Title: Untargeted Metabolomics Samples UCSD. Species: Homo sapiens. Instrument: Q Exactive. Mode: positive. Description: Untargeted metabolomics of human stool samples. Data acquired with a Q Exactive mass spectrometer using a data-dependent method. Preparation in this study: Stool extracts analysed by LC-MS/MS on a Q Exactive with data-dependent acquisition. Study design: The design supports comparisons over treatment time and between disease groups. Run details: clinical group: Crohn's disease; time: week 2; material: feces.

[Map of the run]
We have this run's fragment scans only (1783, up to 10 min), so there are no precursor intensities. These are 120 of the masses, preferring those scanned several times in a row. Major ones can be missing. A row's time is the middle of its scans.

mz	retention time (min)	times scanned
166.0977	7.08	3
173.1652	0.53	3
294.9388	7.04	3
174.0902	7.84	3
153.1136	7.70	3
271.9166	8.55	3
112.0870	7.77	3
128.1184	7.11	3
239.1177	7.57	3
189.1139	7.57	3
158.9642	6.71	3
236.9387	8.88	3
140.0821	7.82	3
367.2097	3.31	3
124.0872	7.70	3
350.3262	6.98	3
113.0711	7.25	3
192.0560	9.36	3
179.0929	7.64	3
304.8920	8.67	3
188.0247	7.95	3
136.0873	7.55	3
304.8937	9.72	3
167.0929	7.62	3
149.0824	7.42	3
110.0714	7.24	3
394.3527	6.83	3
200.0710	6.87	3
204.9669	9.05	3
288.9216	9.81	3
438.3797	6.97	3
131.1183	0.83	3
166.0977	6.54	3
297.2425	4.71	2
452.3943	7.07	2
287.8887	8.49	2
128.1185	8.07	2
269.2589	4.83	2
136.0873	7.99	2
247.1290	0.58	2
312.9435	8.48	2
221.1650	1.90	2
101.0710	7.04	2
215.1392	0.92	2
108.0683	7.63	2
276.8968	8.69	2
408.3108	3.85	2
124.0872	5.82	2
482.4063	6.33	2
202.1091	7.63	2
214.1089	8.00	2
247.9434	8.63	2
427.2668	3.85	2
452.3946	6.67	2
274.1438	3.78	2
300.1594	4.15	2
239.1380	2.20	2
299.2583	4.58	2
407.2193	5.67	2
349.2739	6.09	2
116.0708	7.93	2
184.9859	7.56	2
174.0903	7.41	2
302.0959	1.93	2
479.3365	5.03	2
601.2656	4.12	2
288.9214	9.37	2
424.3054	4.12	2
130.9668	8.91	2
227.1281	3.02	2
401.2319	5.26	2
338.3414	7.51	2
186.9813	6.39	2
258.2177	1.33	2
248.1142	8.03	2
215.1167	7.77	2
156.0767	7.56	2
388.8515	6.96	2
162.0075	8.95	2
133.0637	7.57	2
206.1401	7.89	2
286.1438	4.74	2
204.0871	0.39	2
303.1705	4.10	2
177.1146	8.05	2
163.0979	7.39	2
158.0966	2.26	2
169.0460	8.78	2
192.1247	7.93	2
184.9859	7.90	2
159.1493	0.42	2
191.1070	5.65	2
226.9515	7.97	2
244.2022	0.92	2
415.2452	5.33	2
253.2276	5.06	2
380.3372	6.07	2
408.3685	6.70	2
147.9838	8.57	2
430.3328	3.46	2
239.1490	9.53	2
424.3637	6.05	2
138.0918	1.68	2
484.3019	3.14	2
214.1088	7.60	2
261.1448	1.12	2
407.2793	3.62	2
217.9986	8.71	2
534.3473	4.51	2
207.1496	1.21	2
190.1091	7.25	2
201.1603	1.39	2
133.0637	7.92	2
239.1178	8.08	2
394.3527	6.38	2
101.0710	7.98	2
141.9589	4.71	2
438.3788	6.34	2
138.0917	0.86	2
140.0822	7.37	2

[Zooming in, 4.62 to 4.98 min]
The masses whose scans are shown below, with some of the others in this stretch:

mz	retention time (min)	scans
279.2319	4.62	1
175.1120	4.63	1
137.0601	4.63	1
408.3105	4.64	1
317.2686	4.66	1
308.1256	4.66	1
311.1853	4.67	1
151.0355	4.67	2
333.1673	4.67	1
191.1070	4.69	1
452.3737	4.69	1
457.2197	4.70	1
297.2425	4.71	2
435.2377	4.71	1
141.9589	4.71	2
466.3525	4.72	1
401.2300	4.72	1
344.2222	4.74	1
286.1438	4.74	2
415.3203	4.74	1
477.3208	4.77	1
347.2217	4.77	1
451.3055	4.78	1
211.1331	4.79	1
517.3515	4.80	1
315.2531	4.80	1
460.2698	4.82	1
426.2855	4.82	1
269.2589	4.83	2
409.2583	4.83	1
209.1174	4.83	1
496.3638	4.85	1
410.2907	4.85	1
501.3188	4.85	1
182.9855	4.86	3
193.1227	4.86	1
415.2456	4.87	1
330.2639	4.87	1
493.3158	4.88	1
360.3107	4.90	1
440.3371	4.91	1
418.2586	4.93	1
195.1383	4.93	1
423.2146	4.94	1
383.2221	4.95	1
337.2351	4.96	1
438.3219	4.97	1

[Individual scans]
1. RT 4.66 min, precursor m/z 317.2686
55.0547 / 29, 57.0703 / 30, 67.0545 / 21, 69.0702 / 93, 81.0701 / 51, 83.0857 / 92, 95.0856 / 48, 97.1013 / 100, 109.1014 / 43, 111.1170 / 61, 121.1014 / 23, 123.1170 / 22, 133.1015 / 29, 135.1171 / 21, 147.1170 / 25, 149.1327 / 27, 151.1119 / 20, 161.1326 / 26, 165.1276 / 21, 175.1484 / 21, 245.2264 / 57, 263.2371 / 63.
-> Likely formula C18H36O4 ([M+H]+, ion C18H37O4+). Class: Fatty Acyls.
Peak formulas, by exact mass: 55.0547 = C4H7+; 57.0703 = C4H9+; 67.0545 = C5H7+; 69.0702 = C5H9+; 81.0701 = C6H9+; 83.0857 = C6H11+; 95.0856 = C7H11+; 97.1013 = C7H13+; 109.1014 = C8H13+; 111.1170 = C8H15+; 121.1014 = C9H13+; 123.1170 = C9H15+; 133.1015 = C10H13+; 135.1171 = C10H15+; 147.1170 = C11H15+; 149.1327 = C11H17+; 151.1119 = C10H15O+; 161.1326 = C12H17+; 165.1276 = C11H17O+; 245.2264 = C18H29+; 263.2371 = C18H31O+ loss of 3 H2O

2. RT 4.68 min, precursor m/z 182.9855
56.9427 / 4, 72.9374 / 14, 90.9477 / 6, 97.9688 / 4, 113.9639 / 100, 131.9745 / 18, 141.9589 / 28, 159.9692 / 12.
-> Likely inorganic or metal-containing ion.

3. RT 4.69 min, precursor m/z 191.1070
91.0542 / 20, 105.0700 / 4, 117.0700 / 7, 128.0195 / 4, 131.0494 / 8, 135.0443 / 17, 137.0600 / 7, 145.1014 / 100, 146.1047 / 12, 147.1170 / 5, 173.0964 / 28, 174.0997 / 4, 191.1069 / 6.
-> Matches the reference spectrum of Butylphthalide. Formula C12H14O2, ion [M+H]+, structure CCCCC1OC(=O)c2ccccc21.
Peak formulas, by exact mass: 91.0542 = C7H7+ benzyl/tropylium; 105.0700 = C8H9+ loss of C4H6O2; 117.0700 = C9H9+ loss of C3H6O2; 131.0494 = C9H7O+ loss of C3H8O; 135.0443 = C8H7O2+ (piece *C1OC(=O)c2ccccc21); 145.1014 = C11H13+ loss of CH2O2; 173.0964 = C12H13O+ loss of H2O; 191.1069 = C12H15O2+ (precursor)

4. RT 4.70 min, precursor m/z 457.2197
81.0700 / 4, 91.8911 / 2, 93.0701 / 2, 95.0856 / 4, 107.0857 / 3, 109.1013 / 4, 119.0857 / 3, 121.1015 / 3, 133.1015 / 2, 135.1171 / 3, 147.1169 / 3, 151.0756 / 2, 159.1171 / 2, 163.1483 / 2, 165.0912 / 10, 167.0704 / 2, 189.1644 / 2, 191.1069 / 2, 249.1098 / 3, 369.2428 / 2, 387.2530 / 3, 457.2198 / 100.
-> Tentative composition C24H34NaO7+.
Peak formulas, by exact mass: 81.0700 = C6H9+; 93.0701 = C7H9+; 95.0856 = C7H11+; 107.0857 = C8H11+; 109.1013 = C8H13+; 119.0857 = C9H11+; 121.1015 = C9H13+; 133.1015 = C10H13+; 135.1171 = C10H15+; 147.1169 = C11H15+; 151.0756 = C9H11O2+; 159.1171 = C12H15+; 163.1483 = C12H19+; 165.0912 = C10H13O2+; 167.0704 = C9H11O3+; 189.1644 = C14H21+; 191.1069 = C12H15O2+; 249.1098 = C12H18NaO4+; 457.2198 = C24H34NaO7+ (precursor)

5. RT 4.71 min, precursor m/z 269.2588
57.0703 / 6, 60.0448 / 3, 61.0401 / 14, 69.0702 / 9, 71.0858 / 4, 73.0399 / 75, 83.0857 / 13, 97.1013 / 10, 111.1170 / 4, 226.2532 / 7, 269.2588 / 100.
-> Likely formula C16H32N2O ([M+H]+, ion C16H33N2O+).
Peak formulas, by exact mass: 57.0703 = C4H9+; 60.0448 = C2H6NO+; 69.0702 = C5H9+; 71.0858 = C5H11+; 73.0399 = C2H5N2O+; 83.0857 = C6H11+; 97.1013 = C7H13+; 111.1170 = C8H15+; 226.2532 = C15H32N+ loss of HNCO; 269.2588 = C16H33N2O+ (precursor)

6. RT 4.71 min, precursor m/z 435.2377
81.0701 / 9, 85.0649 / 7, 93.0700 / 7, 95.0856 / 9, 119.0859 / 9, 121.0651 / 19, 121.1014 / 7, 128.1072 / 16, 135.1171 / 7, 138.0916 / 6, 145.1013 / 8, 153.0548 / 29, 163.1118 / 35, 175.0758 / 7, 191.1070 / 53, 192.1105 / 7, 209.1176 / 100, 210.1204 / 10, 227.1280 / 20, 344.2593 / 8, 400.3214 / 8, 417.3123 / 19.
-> Small ions: 163.1118 C11H15O+, 153.0548 C8H9O3+, 145.1013 C11H13+, 138.0916 C8H12NO+, 135.1171 C10H15+, 128.1072 C7H14NO+, 121.1014 C9H13+, 121.0651 C8H9O+, 119.0859 C9H11+, 95.0856 C7H11+, 93.0700 C7H9+, 85.0649 C5H9O+, 81.0701 C6H9+. No confident formula. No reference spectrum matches.

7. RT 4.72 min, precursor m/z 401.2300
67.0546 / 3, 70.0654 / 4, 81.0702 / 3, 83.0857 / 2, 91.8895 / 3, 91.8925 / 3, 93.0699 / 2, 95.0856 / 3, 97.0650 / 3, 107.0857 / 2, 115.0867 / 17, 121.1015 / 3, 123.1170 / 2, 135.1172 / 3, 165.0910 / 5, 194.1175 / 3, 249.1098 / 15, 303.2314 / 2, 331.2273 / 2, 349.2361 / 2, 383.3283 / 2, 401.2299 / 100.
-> Small ions: 135.1172 C10H15+, 123.1170 C9H15+, 121.1015 C9H13+, 115.0867 C5H11N2O+, 107.0857 C8H11+, 97.0650 C6H9O+, 95.0856 C7H11+, 93.0699 C7H9+, 83.0857 C6H11+, 81.0702 C6H9+, 70.0654 C4H8N+, 67.0546 C5H7+. Candidate ion formulas, none certain: C20H29N6O3+, score 0.33. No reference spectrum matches.

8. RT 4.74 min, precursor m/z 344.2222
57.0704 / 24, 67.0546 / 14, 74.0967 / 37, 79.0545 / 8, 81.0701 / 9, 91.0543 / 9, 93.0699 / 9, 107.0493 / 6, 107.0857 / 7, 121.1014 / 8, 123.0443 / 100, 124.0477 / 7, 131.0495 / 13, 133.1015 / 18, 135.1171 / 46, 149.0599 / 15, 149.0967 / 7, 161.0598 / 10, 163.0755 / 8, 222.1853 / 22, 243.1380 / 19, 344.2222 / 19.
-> Likely formula C21H29NO3 ([M+H]+, ion C21H30NO3+).
Candidates for C21H29NO3 [M+H]+, with the chance of each: CC(C)CNC(=O)C=CC=CCCCCC=Cc1ccc(O)c(O)c1 (in silico), p=0.14; not listed, p=0.86
Peak formulas, by exact mass: 57.0704 = C4H9+; 67.0546 = C5H7+; 74.0967 = C4H12N+; 79.0545 = C6H7+; 81.0701 = C6H9+; 91.0543 = C7H7+; 93.0699 = C7H9+; 107.0493 = C7H7O+; 107.0857 = C8H11+; 121.1014 = C9H13+; 123.0443 = C7H7O2+; 131.0495 = C9H7O+; 133.1015 = C10H13+; 135.1171 = C10H15+; 149.0599 = C9H9O2+; 149.0967 = C10H13O+; 161.0598 = C10H9O2+; 163.0755 = C10H11O2+; 222.1853 = C14H24NO+; 243.1380 = C16H19O2+; 344.2222 = C21H30NO3+ (precursor)

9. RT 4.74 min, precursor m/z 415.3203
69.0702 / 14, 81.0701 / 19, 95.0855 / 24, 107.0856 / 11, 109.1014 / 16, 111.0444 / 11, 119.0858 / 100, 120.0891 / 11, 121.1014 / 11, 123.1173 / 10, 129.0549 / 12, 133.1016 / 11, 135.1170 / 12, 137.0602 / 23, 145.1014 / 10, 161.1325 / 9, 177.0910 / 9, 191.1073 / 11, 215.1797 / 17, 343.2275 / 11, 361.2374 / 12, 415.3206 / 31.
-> Tentative composition C27H43O3+.
Peak formulas, by exact mass: 69.0702 = C5H9+; 81.0701 = C6H9+; 95.0855 = C7H11+; 107.0856 = C8H11+; 109.1014 = C8H13+; 111.0444 = C6H7O2+; 119.0858 = C9H11+; 121.1014 = C9H13+; 123.1173 = C9H15+; 129.0549 = C6H9O3+; 133.1016 = C10H13+; 135.1170 = C10H15+; 137.0602 = C8H9O2+; 145.1014 = C11H13+; 161.1325 = C12H17+; 177.0910 = C11H13O2+; 191.1073 = C12H15O2+; 215.1797 = C16H23+; 343.2275 = C22H31O3+ loss of C5H12; 415.3206 = C27H43O3+ (precursor)

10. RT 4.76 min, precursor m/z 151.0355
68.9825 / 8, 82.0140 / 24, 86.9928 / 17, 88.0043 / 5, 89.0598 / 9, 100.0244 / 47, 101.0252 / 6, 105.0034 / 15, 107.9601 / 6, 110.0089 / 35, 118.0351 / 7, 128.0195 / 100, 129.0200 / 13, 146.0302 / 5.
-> Likely magnesium adduct ion: MgC5H7N2O2+.

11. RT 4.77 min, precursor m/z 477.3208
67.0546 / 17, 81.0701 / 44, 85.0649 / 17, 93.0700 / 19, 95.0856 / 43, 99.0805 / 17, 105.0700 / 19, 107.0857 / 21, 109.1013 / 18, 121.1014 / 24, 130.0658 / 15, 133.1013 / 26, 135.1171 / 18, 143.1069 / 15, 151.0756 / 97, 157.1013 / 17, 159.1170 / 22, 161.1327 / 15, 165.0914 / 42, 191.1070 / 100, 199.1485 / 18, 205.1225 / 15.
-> The ion is C28H45O6+.
Peak formulas, by exact mass: 67.0546 = C5H7+; 81.0701 = C6H9+; 85.0649 = C5H9O+; 93.0700 = C7H9+; 95.0856 = C7H11+; 99.0805 = C6H11O+; 105.0700 = C8H9+; 107.0857 = C8H11+; 109.1013 = C8H13+; 121.1014 = C9H13+; 133.1013 = C10H13+; 135.1171 = C10H15+; 143.1069 = C8H15O2+; 151.0756 = C9H11O2+; 157.1013 = C12H13+; 159.1170 = C12H15+; 161.1327 = C12H17+; 165.0914 = C10H13O2+; 191.1070 = C12H15O2+; 199.1485 = C15H19+; 205.1225 = C13H17O2+

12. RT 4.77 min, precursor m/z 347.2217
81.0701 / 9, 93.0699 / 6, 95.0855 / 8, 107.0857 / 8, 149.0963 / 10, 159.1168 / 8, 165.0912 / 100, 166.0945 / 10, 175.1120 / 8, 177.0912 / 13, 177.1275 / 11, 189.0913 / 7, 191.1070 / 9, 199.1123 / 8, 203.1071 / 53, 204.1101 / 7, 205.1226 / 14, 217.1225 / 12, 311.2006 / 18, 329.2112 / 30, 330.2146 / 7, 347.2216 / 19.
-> Likely formula C21H30O4 ([M+H]+, ion C21H31O4+).
Candidates for C21H30O4 [M+H]+, with the chance of each: Cc1c(C)c2c(c(C)c1O)C=CC(C)(CCCC(C)CCC(=O)O)O2 (in silico), p=0.13; not listed, p=0.87
Peak formulas, by exact mass: 81.0701 = C6H9+; 93.0699 = C7H9+; 95.0855 = C7H11+; 107.0857 = C8H11+; 149.0963 = C10H13O+; 159.1168 = C12H15+; 165.0912 = C10H13O2+; 175.1120 = C12H15O+; 177.0912 = C11H13O2+; 177.1275 = C12H17O+; 189.0913 = C12H13O2+; 191.1070 = C12H15O2+; 199.1123 = C14H15O+; 203.1071 = C13H15O2+; 205.1226 = C13H17O2+; 217.1225 = C14H17O2+; 311.2006 = C21H27O2+ loss of 2 H2O; 329.2112 = C21H29O3+ loss of H2O; 347.2216 = C21H31O4+ (precursor)

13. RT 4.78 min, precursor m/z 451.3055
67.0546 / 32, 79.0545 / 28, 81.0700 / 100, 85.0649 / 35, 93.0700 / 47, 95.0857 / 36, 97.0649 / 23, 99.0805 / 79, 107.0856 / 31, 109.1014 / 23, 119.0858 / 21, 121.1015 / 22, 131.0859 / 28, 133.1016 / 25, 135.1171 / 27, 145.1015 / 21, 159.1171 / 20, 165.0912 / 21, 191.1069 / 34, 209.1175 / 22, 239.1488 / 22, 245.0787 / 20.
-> The ion is C26H43O6+.
Peak formulas, by exact mass: 67.0546 = C5H7+; 79.0545 = C6H7+; 81.0700 = C6H9+; 85.0649 = C5H9O+; 93.0700 = C7H9+; 95.0857 = C7H11+; 97.0649 = C6H9O+; 99.0805 = C6H11O+; 107.0856 = C8H11+; 109.1014 = C8H13+; 119.0858 = C9H11+; 121.1015 = C9H13+; 131.0859 = C10H11+; 133.1016 = C10H13+; 135.1171 = C10H15+; 145.1015 = C11H13+; 159.1171 = C12H15+; 165.0912 = C10H13O2+; 191.1069 = C12H15O2+; 209.1175 = C12H17O3+; 239.1488 = C10H23O6+

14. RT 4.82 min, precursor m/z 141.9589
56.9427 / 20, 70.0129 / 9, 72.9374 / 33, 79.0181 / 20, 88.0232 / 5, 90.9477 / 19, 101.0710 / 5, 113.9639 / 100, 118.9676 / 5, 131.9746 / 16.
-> Likely inorganic or metal-containing ion.

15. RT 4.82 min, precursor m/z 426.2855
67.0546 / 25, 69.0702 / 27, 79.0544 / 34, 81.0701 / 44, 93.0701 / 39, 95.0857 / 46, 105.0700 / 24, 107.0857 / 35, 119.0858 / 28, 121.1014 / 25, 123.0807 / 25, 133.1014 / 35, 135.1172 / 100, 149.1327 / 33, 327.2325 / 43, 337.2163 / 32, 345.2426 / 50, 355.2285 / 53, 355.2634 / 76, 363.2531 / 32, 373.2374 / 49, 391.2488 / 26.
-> Tentative composition C23H40NO6+.
Peak formulas, by exact mass: 67.0546 = C5H7+; 69.0702 = C5H9+; 79.0544 = C6H7+; 81.0701 = C6H9+; 93.0701 = C7H9+; 95.0857 = C7H11+; 105.0700 = C8H9+; 107.0857 = C8H11+; 119.0858 = C9H11+; 121.1014 = C9H13+; 123.0807 = C8H11O+; 133.1014 = C10H13+; 135.1172 = C10H15+; 149.1327 = C11H17+; 327.2325 = C22H31O2+; 337.2163 = C23H29O2+; 345.2426 = C22H33O3+; 355.2285 = C23H31O3+; 363.2531 = C22H35O4+ loss of CH5NO2; 373.2374 = C23H33O4+ loss of 2 H2O + NH3; 391.2488 = C23H35O5+ loss of H2O + NH3

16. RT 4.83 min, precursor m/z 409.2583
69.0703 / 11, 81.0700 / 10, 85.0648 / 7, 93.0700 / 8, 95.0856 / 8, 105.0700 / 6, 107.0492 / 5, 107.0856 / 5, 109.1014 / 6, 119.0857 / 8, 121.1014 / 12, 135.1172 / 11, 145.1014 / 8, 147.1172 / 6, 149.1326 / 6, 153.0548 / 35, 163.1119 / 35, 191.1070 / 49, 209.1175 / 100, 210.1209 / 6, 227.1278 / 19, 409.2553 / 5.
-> Tentative composition C23H37O6+.
Peak formulas, by exact mass: 69.0703 = C5H9+; 81.0700 = C6H9+; 85.0648 = C5H9O+; 93.0700 = C7H9+; 95.0856 = C7H11+; 105.0700 = C8H9+; 107.0492 = C7H7O+; 107.0856 = C8H11+; 109.1014 = C8H13+; 119.0857 = C9H11+; 121.1014 = C9H13+; 135.1172 = C10H15+; 145.1014 = C11H13+; 147.1172 = C11H15+; 149.1326 = C11H17+; 153.0548 = C8H9O3+; 163.1119 = C11H15O+; 191.1070 = C12H15O2+; 209.1175 = C12H17O3+; 227.1278 = C12H19O4+; 409.2553 = C23H37O6+ (precursor)

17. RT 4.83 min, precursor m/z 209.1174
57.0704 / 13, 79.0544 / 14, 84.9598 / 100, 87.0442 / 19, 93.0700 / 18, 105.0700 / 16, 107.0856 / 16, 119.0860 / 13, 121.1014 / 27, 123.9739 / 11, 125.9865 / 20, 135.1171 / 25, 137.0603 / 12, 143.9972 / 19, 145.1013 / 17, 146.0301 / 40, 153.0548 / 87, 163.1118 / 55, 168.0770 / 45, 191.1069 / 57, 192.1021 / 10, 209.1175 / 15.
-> Likely formula C12H16O3 ([M+H]+, ion C12H17O3+).
Candidates for C12H16O3 [M+H]+, with the chance of each: 2-Methyl-3-methoxy-4-phenylbutyric acid, COC(Cc1ccccc1)C(C)C(=O)O, p=0.20; not listed, p=0.80
Peak formulas, by exact mass: 57.0704 = C4H9+; 79.0544 = C6H7+; 87.0442 = C4H7O2+; 93.0700 = C7H9+; 105.0700 = C8H9+; 107.0856 = C8H11+; 119.0860 = C9H11+ loss of C3H6O3; 121.1014 = C9H13+ loss of C3H4O3; 135.1171 = C10H15+ loss of C2H2O3; 137.0603 = C8H9O2+ loss of C4H8O; 145.1013 = C11H13+ loss of CH2O2 + H2O; 153.0548 = C8H9O3+ loss of C4H8; 163.1118 = C11H15O+ loss of CH2O2; 191.1069 = C12H15O2+ loss of H2O; 209.1175 = C12H17O3+ (precursor)

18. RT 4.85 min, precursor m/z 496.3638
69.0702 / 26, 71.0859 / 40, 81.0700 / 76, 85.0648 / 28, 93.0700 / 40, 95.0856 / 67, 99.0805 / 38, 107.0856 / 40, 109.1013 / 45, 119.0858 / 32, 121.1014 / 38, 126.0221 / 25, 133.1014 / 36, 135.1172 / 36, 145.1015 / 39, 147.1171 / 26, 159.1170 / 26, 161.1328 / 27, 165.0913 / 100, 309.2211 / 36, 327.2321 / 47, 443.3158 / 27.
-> Likely formula C28H46O6 ([M+NH4]+, ion C28H50NO6+).
Peak formulas, by exact mass: 69.0702 = C5H9+; 71.0859 = C5H11+; 81.0700 = C6H9+; 85.0648 = C5H9O+; 93.0700 = C7H9+; 95.0856 = C7H11+; 99.0805 = C6H11O+; 107.0856 = C8H11+; 109.1013 = C8H13+; 119.0858 = C9H11+; 121.1014 = C9H13+; 133.1014 = C10H13+; 135.1172 = C10H15+; 145.1015 = C11H13+; 147.1171 = C11H15+; 159.1170 = C12H15+; 161.1328 = C12H17+; 165.0913 = C10H13O2+; 443.3158 = C28H43O4+ loss of 2 H2O + NH3

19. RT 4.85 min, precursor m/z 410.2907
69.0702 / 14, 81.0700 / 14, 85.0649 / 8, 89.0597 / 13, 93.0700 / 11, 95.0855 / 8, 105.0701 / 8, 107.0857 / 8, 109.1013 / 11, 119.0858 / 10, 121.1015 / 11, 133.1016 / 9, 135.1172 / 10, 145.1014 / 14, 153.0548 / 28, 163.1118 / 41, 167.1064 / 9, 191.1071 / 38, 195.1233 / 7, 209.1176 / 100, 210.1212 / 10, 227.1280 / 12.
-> Tentative composition C23H40NO5+.
Peak formulas, by exact mass: 69.0702 = C5H9+; 81.0700 = C6H9+; 85.0649 = C5H9O+; 93.0700 = C7H9+; 95.0855 = C7H11+; 105.0701 = C8H9+; 107.0857 = C8H11+; 109.1013 = C8H13+; 119.0858 = C9H11+; 121.1015 = C9H13+; 133.1016 = C10H13+; 135.1172 = C10H15+; 145.1014 = C11H13+; 153.0548 = C8H9O3+; 163.1118 = C11H15O+; 167.1064 = C10H15O2+; 191.1071 = C12H15O2+; 195.1233 = C8H19O5+; 209.1176 = C12H17O3+; 227.1280 = C12H19O4+

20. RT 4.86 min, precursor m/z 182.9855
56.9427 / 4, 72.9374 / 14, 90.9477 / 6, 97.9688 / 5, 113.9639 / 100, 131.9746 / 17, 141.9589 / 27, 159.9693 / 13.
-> Likely inorganic or metal-containing ion.

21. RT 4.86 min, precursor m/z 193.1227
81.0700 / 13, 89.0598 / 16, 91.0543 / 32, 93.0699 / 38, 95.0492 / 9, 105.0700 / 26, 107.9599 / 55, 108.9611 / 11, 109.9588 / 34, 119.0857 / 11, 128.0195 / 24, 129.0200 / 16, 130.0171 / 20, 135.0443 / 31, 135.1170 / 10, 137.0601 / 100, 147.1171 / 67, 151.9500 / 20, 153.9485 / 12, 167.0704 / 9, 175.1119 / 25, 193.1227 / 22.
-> Tentatively Senkyunolide A, CCCCC1OC(=O)C2=C1CCC=C2 (C12H16O2, [M+H]+).
Candidates for C12H16O2 [M+H]+, with the chance of each: Senkyunolide A, CCCCC1OC(=O)C2=C1CCC=C2, p=0.53; not listed, p=0.47
Peak formulas, by exact mass: 81.0700 = C6H9+; 91.0543 = C7H7+; 93.0699 = C7H9+; 95.0492 = C6H7O+ loss of C6H10O; 105.0700 = C8H9+ loss of C4H8O2; 119.0857 = C9H11+ loss of C3H6O2; 135.0443 = C8H7O2+ loss of C4H10; 135.1170 = C10H15+ loss of C2H2O2; 137.0601 = C8H9O2+ loss of C4H8; 147.1171 = C11H15+ loss of CH2O2; 175.1119 = C12H15O+ loss of H2O; 193.1227 = C12H17O2+ (precursor)

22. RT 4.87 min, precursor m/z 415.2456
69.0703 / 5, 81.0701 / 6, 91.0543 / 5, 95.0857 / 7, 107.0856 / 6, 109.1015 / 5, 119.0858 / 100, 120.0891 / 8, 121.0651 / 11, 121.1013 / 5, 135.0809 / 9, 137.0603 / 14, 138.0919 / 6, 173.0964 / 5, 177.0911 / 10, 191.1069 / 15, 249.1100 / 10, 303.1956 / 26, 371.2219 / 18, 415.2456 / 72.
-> Tentative composition C23H36NaO5+.
Peak formulas, by exact mass: 69.0703 = C5H9+; 81.0701 = C6H9+; 91.0543 = C7H7+; 95.0857 = C7H11+; 107.0856 = C8H11+; 109.1015 = C8H13+; 119.0858 = C9H11+; 121.0651 = C8H9O+; 121.1013 = C9H13+; 135.0809 = C9H11O+; 137.0603 = C8H9O2+; 173.0964 = C12H13O+; 177.0911 = C11H13O2+; 191.1069 = C12H15O2+; 249.1100 = C12H18NaO4+; 303.1956 = C19H27O3+; 415.2456 = C23H36NaO5+ (precursor)

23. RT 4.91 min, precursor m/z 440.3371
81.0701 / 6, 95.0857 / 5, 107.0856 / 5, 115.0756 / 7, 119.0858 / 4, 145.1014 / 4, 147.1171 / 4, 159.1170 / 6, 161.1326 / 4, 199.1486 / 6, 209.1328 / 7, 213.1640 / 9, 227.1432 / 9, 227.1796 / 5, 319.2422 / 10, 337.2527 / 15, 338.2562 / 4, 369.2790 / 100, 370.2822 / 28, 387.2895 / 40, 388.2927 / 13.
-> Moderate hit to Cholic Acid, Methyl Ester, COC(=O)CCC(C)C1CCC2C3C(O)CC4CC(O)CCC4(C)C3CC(O)C12C; C25H42O5 as [M+NH4]+. The formula is firmer than the structure.
Peak formulas, by exact mass: 115.0756 = C6H11O2+; 159.1170 = C12H15+; 199.1486 = C15H19+; 209.1328 = C16H17+; 213.1640 = C16H21+; 337.2527 = C24H33O+; 369.2790 = C25H37O2+; 387.2895 = C25H39O3+ loss of 2 H2O + NH3

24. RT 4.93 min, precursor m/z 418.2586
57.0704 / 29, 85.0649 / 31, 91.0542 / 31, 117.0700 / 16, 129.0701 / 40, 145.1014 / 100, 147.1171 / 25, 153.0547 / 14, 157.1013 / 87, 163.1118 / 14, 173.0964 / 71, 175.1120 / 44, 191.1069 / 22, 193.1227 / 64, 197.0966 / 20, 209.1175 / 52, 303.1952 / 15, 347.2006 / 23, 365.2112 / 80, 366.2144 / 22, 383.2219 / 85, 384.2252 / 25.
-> Likely formula C24H32O5 ([M+NH4]+, ion C24H36NO5+).
Candidates for C24H32O5 [M+NH4]+, with the chance of each: CCCCC1=C2CCC=CC2(C2C3=C(CCC2O)C(CCCC)OC3=O)C(=O)O1, p=0.44; CCCC=C1OC(=O)C2=C1CCC1C3C=C(C(=O)O)C(C(O)CCCC)(CC3)C21 (in silico), p=0.05; not listed, p=0.51
Peak formulas, by exact mass: 57.0704 = C4H9+; 85.0649 = C5H9O+; 91.0542 = C7H7+; 117.0700 = C9H9+; 129.0701 = C10H9+; 145.1014 = C11H13+; 147.1171 = C11H15+; 153.0547 = C8H9O3+; 157.1013 = C12H13+; 163.1118 = C11H15O+; 173.0964 = C12H13O+; 175.1120 = C12H15O+; 191.1069 = C12H15O2+; 193.1227 = C12H17O2+; 197.0966 = C14H13O+; 209.1175 = C12H17O3+; 303.1952 = C19H27O3+; 347.2006 = C24H27O2+; 365.2112 = C24H29O3+ loss of 2 H2O + NH3; 383.2219 = C24H31O4+ loss of H2O + NH3

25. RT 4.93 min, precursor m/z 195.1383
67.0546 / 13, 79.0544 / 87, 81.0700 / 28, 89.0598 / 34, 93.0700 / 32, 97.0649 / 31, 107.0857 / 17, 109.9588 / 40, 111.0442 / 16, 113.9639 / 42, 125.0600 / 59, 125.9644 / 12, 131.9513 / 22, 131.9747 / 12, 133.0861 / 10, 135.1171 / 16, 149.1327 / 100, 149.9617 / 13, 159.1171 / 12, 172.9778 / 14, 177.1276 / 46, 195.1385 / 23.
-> Likely formula C12H18O2 ([M+H]+, ion C12H19O2+).
Candidates for C12H18O2 [M+H]+, with the chance of each: CC(C)CC1OC(=O)C2=CCCCC21, p=0.25; Cnidilide, CCCCC1OC(=O)C2C=CCCC12, p=0.14; 5-heptylidenepyran-2-one, CCCCCCC=C1C=CC(=O)OC1, p=0.05; not listed, p=0.56
Peak formulas, by exact mass: 67.0546 = C5H7+; 79.0544 = C6H7+; 81.0700 = C6H9+; 93.0700 = C7H9+; 97.0649 = C6H9O+ loss of C6H10O; 107.0857 = C8H11+ loss of C4H8O2; 111.0442 = C6H7O2+ loss of C6H12; 125.0600 = C7H9O2+ loss of C5H10; 135.1171 = C10H15+ loss of C2H4O2; 149.1327 = C11H17+ loss of CH2O2; 159.1171 = C12H15+ loss of 2 H2O; 177.1276 = C12H17O+ loss of H2O; 195.1385 = C12H19O2+ (precursor)

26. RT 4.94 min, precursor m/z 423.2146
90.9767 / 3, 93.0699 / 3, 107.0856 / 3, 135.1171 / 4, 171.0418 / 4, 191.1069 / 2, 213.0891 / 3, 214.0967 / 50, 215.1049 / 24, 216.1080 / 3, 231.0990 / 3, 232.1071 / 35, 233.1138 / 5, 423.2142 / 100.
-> Appears at about the same time as scan 24, and together they fit one molecule, C24H32O5, as [M+NH4]+ there and [M+Na]+ here. The ion is then C24H32NaO5+.
Peak formulas, by exact mass: 93.0699 = C7H9+; 107.0856 = C8H11+; 135.1171 = C10H15+; 171.0418 = C9H8NaO2+; 191.1069 = C12H15O2+; 213.0891 = C12H14NaO2+; 214.0967 = C12H15NaO2+•; 215.1049 = C12H16NaO2+; 231.0990 = C12H16NaO3+; 232.1071 = C12H17NaO3+•; 423.2142 = C24H32NaO5+ (precursor)

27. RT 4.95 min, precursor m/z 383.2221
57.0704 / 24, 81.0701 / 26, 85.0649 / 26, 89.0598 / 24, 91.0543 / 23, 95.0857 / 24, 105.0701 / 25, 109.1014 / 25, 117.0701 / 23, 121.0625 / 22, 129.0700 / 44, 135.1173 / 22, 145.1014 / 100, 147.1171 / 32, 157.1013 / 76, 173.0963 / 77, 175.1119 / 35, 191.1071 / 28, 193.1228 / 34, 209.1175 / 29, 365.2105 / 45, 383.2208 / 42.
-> Appears at about the same time as scan 24, and the two masses fit one molecule, C24H32O5, as [M+NH4]+ there and [M+H-H2O]+ here. The ion is then C24H31O4+.
Peak formulas, by exact mass: 57.0704 = C4H9+; 81.0701 = C6H9+; 85.0649 = C5H9O+; 91.0543 = C7H7+; 95.0857 = C7H11+; 105.0701 = C8H9+; 109.1014 = C8H13+; 117.0701 = C9H9+; 129.0700 = C10H9+; 135.1173 = C10H15+; 145.1014 = C11H13+; 147.1171 = C11H15+; 157.1013 = C12H13+; 173.0963 = C12H13O+; 175.1119 = C12H15O+; 191.1071 = C12H15O2+; 193.1228 = C12H17O2+; 209.1175 = C12H17O3+; 365.2105 = C24H29O3+ loss of H2O; 383.2208 = C24H31O4+ (precursor)

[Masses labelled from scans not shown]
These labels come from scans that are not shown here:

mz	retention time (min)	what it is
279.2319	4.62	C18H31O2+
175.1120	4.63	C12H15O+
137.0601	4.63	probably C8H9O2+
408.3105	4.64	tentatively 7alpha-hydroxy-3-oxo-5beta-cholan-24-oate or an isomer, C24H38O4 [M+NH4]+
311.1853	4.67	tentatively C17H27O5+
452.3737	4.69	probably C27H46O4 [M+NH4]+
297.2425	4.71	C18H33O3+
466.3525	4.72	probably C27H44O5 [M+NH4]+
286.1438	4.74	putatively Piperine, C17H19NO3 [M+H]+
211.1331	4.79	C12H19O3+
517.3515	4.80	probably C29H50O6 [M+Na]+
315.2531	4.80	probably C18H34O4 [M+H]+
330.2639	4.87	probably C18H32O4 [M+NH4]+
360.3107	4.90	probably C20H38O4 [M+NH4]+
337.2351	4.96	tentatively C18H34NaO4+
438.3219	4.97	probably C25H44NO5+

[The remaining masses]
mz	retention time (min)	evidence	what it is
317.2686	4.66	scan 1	probably C18H36O4 [M+H]+
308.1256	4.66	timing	probably [M+Na]+ of the molecule that gives 286.1438 (putatively Piperine)
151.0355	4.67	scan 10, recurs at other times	probably a magnesium adduct ion (perhaps background, or a peak's tail)
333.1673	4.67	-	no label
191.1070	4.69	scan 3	putatively Butylphthalide, C12H14O2 [M+H]+
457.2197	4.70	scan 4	tentatively C24H34NaO7+
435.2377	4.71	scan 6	no label
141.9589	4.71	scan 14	probably an inorganic or metal-containing ion
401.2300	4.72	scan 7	no label
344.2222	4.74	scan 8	probably C21H29NO3 [M+H]+
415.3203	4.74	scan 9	tentatively C27H43O3+
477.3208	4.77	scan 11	C28H45O6+
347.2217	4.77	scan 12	probably C21H30O4 [M+H]+
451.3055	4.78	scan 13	C26H43O6+
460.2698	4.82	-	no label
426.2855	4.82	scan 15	tentatively C23H40NO6+
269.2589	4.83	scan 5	probably C16H32N2O [M+H]+
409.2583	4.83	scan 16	tentatively C23H37O6+
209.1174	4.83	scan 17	probably C12H16O3 [M+H]+
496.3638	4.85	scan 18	probably C28H46O6 [M+NH4]+
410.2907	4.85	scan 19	tentatively C23H40NO5+
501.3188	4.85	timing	probably [M+Na]+ of the molecule that gives 496.3638 (C28H46O6)
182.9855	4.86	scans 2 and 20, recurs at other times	probably an inorganic or metal-containing ion (perhaps background, or a peak's tail)
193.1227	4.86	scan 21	tentatively Senkyunolide A, C12H16O2 [M+H]+
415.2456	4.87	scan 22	tentatively C23H36NaO5+
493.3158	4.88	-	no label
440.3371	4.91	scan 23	tentatively Cholic Acid, Methyl Ester or an isomer, C25H42O5 [M+NH4]+
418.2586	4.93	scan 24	probably C24H32O5 [M+NH4]+
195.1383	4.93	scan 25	probably C12H18O2 [M+H]+
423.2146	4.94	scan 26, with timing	probably [M+Na]+ of the molecule that gives 418.2586 (C24H32O5)
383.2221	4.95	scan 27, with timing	probably [M+H-H2O]+ of the molecule that gives 418.2586 (C24H32O5)

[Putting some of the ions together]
- At 4.74 min, 2 masses probably come from one molecule, putatively Piperine (C17H19NO3): 286.1438 [M+H]+ and 308.1256 [M+Na]+.
- At 4.85 min, 2 masses probably come from one molecule, C28H46O6: 496.3638 [M+NH4]+ and 501.3188 [M+Na]+.
- At 4.93 min, 3 masses probably come from one molecule, C24H32O5: 418.2586 [M+NH4]+, 423.2146 [M+Na]+ and 383.2221 [M+H-H2O]+.